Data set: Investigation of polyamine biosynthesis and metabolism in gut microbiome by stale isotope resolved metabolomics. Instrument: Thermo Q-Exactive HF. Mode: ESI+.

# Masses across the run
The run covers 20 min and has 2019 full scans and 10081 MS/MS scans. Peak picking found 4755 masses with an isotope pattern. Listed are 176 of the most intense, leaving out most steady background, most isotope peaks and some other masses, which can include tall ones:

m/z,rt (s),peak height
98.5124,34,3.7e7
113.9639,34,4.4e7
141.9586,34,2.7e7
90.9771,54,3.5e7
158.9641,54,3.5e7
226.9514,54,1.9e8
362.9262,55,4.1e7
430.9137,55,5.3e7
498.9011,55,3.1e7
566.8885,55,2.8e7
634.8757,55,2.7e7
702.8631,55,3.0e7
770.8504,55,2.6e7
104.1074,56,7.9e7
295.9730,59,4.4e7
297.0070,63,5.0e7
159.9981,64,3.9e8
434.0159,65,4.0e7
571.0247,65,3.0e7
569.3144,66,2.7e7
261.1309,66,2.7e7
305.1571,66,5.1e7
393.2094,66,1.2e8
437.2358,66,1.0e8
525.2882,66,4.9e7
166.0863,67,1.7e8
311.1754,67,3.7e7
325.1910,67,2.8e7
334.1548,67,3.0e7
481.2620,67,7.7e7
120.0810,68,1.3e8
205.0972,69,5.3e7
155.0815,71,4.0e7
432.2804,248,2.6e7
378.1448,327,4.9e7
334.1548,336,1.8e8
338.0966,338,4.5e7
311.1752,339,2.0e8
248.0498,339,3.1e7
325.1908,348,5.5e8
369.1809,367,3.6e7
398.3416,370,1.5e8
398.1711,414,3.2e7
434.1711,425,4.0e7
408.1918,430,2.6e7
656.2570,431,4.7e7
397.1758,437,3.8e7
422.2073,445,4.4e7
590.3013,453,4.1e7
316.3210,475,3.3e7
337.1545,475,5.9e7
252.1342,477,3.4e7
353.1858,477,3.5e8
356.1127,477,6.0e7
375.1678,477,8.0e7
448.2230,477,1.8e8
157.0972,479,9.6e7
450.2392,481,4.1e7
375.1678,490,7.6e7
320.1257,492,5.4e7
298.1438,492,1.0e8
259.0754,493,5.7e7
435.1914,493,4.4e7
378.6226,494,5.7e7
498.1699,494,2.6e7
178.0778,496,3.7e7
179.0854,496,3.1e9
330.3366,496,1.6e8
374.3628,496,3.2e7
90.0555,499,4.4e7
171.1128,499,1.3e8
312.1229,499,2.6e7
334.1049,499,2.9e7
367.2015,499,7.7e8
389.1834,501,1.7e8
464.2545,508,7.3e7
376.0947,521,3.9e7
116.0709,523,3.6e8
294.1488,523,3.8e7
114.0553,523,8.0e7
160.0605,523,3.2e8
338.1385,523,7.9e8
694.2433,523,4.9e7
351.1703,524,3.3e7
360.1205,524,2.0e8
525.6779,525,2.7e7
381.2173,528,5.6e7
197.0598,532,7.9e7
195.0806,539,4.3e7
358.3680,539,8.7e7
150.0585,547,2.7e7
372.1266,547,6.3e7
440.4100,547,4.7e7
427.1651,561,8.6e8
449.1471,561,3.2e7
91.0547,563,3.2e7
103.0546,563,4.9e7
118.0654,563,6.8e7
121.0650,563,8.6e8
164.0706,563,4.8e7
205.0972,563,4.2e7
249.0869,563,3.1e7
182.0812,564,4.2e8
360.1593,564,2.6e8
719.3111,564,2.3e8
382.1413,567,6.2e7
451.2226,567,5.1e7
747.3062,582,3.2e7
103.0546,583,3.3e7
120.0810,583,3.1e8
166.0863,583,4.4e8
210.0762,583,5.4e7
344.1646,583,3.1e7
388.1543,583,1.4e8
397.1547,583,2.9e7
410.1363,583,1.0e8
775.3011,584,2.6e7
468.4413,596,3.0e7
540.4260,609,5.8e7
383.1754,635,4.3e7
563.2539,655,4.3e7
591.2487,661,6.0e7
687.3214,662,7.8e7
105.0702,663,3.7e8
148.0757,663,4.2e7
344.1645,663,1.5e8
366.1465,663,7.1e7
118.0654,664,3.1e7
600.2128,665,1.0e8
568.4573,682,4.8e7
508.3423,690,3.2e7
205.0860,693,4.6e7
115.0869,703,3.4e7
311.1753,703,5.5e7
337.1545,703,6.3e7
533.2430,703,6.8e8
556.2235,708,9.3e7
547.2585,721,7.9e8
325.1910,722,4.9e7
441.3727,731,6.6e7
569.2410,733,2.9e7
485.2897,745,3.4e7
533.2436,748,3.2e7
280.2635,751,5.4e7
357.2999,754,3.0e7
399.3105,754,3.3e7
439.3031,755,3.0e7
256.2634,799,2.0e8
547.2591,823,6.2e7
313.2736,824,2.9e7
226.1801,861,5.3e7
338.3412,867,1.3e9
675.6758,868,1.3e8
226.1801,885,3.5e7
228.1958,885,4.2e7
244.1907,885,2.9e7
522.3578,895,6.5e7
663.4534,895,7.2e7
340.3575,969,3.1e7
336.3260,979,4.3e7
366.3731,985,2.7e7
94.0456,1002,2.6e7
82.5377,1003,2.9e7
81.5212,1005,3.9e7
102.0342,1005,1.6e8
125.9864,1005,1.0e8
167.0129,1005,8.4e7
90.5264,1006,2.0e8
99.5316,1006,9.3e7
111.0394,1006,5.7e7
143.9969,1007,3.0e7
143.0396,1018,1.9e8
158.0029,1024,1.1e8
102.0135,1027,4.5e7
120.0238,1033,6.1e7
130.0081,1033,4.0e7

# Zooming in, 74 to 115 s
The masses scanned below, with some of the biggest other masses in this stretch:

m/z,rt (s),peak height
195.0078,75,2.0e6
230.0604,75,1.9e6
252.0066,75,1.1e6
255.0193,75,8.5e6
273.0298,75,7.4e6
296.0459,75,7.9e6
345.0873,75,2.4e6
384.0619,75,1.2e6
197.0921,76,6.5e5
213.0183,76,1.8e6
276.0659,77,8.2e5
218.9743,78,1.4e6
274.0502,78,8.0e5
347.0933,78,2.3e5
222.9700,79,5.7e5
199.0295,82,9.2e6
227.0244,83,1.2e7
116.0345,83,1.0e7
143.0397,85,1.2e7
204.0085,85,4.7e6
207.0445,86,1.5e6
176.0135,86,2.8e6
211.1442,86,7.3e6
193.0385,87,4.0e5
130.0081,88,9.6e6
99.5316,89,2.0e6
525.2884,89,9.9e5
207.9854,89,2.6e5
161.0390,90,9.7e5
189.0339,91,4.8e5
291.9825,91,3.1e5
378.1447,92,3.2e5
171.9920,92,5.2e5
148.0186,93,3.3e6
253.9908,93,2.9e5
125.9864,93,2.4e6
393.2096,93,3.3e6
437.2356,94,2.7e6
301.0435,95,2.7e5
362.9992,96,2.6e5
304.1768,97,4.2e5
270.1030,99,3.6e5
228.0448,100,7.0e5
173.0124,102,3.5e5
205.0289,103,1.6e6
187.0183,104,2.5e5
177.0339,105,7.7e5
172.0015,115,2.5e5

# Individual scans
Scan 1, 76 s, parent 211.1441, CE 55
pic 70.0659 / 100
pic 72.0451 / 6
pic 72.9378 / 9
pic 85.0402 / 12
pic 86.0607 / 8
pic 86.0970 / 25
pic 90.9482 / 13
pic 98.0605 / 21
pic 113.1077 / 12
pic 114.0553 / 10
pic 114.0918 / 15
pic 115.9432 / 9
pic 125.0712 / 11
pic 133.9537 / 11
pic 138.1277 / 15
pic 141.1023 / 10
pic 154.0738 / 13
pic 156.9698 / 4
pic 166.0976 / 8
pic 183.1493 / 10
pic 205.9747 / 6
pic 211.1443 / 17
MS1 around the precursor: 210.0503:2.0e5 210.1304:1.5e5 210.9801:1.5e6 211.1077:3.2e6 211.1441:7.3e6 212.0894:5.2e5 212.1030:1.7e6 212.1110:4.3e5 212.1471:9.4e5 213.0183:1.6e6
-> C11H18N2O2, [M+H]+: Cyclo(proline-leucine) or an isomer (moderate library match). CC(C)CC1NC(=O)C2CCCN2C1=O.
Peak assignments: m/z 70.0659 C4H8N+; m/z 72.0451 C3H6NO+; m/z 86.0970 C5H12N+; m/z 98.0605 C5H8NO+; m/z 114.0918 C6H12NO+ loss of C5H7NO; m/z 138.1277 C9H16N+ loss of C2H3NO2; m/z 154.0738 C7H10N2O2+•; m/z 183.1493 C10H19N2O+ loss of CO; m/z 211.1443 C11H19N2O2+ (precursor)

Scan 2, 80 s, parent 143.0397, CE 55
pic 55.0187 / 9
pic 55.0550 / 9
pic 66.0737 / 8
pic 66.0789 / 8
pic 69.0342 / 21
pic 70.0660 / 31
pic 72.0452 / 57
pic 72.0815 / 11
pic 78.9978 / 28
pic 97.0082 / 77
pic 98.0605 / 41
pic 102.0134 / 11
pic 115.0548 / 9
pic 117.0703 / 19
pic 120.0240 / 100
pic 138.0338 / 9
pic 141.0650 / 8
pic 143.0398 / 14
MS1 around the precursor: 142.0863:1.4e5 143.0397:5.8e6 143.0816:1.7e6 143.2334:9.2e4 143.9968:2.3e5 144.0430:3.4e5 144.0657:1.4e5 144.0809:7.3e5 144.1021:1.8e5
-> Fragments with one fitting formula: 98.0605 C5H8NO+, 72.0452 C3H6NO+, 69.0342 C4H5O+. Formula: undetermined. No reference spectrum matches.

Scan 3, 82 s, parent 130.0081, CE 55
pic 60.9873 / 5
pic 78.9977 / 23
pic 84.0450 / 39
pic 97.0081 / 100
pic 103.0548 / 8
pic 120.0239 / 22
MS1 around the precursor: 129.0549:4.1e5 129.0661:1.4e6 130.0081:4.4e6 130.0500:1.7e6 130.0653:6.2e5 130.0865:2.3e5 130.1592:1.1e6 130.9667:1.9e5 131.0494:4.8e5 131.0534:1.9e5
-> Likely aluminium adduct ion: AlC3H5NO3+. (p = 0.52)

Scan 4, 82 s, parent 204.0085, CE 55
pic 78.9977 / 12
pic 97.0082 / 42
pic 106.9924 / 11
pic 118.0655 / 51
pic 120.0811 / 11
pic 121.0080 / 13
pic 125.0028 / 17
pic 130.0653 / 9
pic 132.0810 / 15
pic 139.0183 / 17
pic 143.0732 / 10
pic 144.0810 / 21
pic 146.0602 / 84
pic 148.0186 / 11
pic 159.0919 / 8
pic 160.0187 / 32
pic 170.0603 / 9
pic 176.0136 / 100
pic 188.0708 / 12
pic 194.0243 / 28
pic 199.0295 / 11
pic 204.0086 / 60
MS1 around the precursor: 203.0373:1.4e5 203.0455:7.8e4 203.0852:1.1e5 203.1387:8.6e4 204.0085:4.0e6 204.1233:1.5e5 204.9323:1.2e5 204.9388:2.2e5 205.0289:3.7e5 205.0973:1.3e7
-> Precursor loses CO to 176.0136, CO2 to 160.0187. Formula: undetermined. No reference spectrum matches.

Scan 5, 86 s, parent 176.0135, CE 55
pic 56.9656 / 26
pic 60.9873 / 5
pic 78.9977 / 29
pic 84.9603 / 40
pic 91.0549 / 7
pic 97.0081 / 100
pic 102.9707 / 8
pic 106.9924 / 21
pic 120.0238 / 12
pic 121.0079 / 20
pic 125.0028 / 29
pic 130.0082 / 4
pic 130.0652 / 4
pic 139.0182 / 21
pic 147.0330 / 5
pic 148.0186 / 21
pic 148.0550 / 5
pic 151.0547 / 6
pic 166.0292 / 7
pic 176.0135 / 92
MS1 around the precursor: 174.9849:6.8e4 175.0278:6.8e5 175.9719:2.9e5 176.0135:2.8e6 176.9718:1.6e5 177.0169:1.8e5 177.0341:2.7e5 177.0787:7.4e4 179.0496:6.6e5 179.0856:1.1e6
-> Precursor loses CO to 148.0186. Formula: undetermined. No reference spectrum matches.

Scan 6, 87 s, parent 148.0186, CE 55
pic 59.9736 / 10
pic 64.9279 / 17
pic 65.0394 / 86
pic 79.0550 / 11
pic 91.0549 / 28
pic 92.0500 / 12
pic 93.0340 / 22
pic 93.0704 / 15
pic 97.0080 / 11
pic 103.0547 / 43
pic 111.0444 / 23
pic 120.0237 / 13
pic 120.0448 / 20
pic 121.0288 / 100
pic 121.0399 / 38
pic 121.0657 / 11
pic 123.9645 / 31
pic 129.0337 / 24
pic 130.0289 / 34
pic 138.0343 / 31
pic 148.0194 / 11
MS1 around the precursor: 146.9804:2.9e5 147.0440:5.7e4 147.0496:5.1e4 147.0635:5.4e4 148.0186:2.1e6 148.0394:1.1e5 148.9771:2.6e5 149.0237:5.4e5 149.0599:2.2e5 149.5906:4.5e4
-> Precursor loses CO to 120.0237. Formula: undetermined. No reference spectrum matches.

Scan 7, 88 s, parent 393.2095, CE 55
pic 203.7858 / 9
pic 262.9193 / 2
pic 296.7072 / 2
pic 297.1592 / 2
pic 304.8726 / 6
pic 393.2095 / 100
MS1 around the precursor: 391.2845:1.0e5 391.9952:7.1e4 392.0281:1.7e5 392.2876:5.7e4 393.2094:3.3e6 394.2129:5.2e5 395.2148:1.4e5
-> Ion formula probably C16H34NaO9+. Another ion of the same compound would help confirm this.

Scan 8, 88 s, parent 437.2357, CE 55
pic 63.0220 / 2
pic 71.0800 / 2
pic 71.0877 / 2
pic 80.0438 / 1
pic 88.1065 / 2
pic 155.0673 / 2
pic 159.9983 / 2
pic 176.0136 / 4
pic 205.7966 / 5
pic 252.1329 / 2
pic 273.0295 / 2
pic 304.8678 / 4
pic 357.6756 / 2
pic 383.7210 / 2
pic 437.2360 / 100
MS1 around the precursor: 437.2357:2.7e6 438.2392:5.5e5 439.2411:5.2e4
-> Ion formula probably C18H38NaO10+. Another ion of the same compound would help confirm this.

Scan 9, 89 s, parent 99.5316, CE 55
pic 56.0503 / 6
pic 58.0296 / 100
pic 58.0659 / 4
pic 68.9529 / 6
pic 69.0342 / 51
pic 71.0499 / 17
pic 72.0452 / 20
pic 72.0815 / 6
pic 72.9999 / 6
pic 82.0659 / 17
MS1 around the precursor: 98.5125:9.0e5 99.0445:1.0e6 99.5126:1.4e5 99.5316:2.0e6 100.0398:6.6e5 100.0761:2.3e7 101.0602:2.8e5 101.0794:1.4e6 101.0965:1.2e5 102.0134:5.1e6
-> Formula: undetermined. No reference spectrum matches. The spectrum may be mixed.

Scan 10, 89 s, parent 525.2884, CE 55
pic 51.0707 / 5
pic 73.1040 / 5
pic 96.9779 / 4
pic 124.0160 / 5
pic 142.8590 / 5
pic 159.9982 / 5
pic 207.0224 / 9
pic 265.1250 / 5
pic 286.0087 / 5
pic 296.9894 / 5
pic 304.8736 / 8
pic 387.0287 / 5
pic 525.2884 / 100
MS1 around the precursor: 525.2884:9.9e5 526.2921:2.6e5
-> Ion formula probably C22H46NaO12+. Another ion of the same compound would help confirm this.

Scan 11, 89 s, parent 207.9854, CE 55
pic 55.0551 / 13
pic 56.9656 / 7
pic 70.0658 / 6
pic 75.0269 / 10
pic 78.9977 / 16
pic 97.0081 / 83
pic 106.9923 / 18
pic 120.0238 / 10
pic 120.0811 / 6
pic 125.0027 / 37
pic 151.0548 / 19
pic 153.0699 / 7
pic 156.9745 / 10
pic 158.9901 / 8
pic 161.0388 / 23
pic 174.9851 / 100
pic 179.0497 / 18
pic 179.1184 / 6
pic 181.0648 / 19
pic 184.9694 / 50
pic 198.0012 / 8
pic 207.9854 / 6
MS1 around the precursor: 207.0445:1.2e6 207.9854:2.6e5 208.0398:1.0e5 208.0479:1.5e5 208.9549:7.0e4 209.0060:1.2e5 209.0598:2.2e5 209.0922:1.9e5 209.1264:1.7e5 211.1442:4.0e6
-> Reads as inorganic or metal-containing ion. A better scan would help confirm this. (p = 0.78)

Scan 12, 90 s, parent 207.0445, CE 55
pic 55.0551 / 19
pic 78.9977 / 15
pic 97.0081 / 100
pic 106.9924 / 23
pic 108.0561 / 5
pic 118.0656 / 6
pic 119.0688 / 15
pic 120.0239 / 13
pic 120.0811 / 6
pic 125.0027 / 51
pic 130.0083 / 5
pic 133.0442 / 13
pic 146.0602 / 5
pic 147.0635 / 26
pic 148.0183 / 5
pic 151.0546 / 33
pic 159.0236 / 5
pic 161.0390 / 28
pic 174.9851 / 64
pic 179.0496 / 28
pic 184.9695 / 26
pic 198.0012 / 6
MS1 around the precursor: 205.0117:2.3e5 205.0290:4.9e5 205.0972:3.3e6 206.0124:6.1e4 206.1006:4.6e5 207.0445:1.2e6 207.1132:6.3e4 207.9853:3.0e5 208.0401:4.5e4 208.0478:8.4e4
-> Precursor loses CO to 179.0496, CH2O2 to 161.0390, C2H2O3 to 133.0442. Fragments with one fitting formula: 146.0602 C9H8NO+, 118.0656 C8H8N+. Formula: undetermined. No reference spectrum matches.

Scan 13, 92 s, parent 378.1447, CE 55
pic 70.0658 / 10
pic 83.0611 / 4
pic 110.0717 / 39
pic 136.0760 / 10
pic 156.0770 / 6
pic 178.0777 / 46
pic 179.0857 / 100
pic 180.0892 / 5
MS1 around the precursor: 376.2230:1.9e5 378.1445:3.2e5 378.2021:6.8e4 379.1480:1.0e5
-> [M+H]+ of C21H19N3O4; a weak lead is O=C(NC(Cc1cnc[nH]1)C(=O)O)OCC1c2ccccc2-c2ccccc21 or something close to it. (p = 0.52).
Peak assignments: m/z 70.0658 C4H8N+; m/z 83.0611 C4H7N2+; m/z 110.0717 C5H8N3+; m/z 136.0760 C8H10NO+; m/z 156.0770 C6H10N3O2+; m/z 178.0777 C14H10+•; m/z 179.0857 C14H11+
Candidates for C21H19N3O4 [M+H]+, with the chance of each: 35% O=C(NC(Cc1cnc[nH]1)C(=O)O)OCC1c2ccccc2-c2ccccc21; 4% NC(Cc1cnc[nH]1)(C(=O)O)C(=O)OCC1c2ccccc2-c2ccccc21; 4% O=C(NC(Cc1ccn[nH]1)C(=O)O)OCC1c2ccccc2-c2ccccc21; 3% O=C(NC(Cn1cccn1)C(=O)O)OCC1c2ccccc2-c2ccccc21; 54% not listed

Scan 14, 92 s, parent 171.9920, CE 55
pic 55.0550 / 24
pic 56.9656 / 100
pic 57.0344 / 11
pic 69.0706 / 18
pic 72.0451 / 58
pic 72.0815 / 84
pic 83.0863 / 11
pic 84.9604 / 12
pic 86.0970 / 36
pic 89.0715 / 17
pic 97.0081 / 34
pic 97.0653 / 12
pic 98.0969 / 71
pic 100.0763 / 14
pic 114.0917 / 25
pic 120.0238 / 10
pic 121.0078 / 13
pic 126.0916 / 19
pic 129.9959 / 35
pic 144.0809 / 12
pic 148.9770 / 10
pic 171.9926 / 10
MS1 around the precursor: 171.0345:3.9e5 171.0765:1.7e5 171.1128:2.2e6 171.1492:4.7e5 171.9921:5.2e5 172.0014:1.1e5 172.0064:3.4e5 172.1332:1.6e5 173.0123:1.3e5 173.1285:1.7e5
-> Formula: undetermined. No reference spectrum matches. The spectrum may be mixed.

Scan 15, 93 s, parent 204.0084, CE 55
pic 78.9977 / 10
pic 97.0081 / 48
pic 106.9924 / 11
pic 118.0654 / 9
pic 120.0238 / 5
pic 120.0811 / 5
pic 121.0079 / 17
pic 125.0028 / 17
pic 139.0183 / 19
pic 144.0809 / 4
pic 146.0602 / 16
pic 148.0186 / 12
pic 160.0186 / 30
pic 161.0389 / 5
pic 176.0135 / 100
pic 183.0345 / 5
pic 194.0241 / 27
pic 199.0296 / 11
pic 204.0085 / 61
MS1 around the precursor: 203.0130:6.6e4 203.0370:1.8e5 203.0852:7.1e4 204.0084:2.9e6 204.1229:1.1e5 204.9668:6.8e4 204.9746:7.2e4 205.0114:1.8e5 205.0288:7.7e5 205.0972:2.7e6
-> Precursor loses CO to 176.0135, CO2 to 160.0186. Formula: undetermined. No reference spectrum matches.

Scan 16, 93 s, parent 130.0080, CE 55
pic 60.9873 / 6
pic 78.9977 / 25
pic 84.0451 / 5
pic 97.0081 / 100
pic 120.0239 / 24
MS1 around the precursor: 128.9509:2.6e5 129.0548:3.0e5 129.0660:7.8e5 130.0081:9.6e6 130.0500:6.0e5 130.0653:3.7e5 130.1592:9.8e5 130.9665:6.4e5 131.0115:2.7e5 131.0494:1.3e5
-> Likely aluminium adduct ion: AlC3H5NO3+. (p = 0.52)

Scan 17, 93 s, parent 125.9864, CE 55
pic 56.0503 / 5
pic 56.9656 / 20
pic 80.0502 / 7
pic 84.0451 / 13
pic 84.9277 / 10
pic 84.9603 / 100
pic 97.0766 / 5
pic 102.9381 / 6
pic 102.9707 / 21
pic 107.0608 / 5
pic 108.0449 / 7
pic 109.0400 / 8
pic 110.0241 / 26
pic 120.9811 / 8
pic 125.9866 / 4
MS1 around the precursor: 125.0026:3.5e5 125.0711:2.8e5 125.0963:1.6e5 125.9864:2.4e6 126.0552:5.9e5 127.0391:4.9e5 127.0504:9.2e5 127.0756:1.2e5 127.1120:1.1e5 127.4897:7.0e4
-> Likely calcium adduct ion: CaC3H4NO2+. (p = 0.65)

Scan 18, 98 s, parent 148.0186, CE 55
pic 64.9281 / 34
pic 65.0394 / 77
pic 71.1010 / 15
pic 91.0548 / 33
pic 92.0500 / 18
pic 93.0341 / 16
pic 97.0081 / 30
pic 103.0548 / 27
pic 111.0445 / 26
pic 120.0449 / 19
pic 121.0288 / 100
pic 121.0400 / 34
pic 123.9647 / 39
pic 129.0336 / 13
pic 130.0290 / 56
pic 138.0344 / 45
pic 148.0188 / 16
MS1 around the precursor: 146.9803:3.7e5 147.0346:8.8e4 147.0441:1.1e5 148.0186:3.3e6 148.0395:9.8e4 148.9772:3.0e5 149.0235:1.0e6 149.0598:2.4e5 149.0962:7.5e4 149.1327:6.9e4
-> Formula: undetermined. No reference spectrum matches.

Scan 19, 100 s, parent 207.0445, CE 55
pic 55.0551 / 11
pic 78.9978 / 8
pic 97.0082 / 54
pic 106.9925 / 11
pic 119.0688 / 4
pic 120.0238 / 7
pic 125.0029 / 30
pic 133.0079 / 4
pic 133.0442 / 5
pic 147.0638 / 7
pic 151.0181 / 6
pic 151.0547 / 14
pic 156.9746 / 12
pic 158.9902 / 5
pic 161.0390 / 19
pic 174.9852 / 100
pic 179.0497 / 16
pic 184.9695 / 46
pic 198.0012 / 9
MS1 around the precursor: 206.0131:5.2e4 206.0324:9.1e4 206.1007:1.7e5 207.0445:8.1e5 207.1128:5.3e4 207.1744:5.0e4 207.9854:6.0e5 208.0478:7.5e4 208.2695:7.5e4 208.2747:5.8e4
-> Precursor loses CO to 179.0497, CH2O2 to 161.0390. Formula: undetermined. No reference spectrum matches.

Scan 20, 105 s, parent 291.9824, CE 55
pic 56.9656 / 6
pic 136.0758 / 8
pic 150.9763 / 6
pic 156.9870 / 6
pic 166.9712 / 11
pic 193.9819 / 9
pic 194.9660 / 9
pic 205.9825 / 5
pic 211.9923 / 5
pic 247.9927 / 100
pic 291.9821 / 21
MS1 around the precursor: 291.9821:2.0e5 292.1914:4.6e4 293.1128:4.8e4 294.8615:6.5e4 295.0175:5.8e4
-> Precursor loses CO2 to 247.9927. Formula: undetermined. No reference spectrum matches.

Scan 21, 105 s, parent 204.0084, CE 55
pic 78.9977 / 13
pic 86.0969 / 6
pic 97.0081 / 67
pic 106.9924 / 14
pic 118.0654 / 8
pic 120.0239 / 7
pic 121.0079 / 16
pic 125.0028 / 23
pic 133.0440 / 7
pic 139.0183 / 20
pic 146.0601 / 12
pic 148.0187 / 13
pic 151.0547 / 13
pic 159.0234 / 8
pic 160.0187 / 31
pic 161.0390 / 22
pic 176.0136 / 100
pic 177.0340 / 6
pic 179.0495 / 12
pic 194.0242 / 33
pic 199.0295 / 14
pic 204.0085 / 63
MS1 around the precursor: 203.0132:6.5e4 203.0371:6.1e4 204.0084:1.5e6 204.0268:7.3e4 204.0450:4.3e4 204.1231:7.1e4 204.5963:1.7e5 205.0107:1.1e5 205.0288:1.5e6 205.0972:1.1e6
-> Precursor loses CO to 176.0136, CO2 to 160.0187. Formula: undetermined. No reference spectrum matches.

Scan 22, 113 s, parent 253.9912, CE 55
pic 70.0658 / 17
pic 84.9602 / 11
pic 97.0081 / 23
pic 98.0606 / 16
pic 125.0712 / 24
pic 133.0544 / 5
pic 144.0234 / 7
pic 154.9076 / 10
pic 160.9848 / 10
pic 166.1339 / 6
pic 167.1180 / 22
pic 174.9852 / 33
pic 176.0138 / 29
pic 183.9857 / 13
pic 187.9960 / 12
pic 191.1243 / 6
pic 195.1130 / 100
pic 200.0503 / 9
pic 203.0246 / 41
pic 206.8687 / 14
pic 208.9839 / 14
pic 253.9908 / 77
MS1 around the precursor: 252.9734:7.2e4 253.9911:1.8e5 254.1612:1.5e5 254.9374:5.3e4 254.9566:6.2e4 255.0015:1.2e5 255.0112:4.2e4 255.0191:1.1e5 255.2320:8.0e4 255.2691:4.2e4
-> Formula: undetermined. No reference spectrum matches.

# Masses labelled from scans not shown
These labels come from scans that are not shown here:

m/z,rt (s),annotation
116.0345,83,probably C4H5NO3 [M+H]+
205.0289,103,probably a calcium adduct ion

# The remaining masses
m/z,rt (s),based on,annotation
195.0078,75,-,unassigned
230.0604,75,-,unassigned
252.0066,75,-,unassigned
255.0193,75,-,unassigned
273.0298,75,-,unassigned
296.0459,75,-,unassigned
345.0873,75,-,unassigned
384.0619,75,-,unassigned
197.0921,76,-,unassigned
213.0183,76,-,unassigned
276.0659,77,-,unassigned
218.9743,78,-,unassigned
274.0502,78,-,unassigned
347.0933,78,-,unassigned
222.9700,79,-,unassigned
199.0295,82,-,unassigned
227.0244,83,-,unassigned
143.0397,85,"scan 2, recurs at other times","unassigned (perhaps background, or a peak's tail)"
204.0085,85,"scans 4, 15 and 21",unassigned
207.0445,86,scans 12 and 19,unassigned
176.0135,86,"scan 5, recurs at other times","unassigned (perhaps background, or a peak's tail)"
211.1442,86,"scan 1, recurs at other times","tentatively Cyclo(proline-leucine) or an isomer, C11H18N2O2 [M+H]+ (perhaps background, or a peak's tail)"
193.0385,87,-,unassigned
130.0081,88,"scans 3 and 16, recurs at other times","probably an aluminium adduct ion (perhaps background, or a peak's tail)"
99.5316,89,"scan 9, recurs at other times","unassigned (perhaps background, or a peak's tail)"
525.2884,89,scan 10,tentatively C22H46NaO12+
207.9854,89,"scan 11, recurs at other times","probably an inorganic or metal-containing ion (perhaps background, or a peak's tail)"
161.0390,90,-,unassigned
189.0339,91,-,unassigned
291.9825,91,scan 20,unassigned
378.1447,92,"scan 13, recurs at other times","tentatively O=C(NC(Cc1cnc[nH]1)C(=O)O)OCC1c2ccccc2-c2ccccc21 or an isomer, C21H19N3O4 [M+H]+ (perhaps background, or a peak's tail)"
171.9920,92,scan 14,unassigned
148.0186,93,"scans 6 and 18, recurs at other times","unassigned (perhaps background, or a peak's tail)"
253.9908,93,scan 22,unassigned
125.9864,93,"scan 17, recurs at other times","probably a calcium adduct ion (perhaps background, or a peak's tail)"
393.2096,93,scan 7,tentatively C16H34NaO9+
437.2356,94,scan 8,tentatively C18H38NaO10+
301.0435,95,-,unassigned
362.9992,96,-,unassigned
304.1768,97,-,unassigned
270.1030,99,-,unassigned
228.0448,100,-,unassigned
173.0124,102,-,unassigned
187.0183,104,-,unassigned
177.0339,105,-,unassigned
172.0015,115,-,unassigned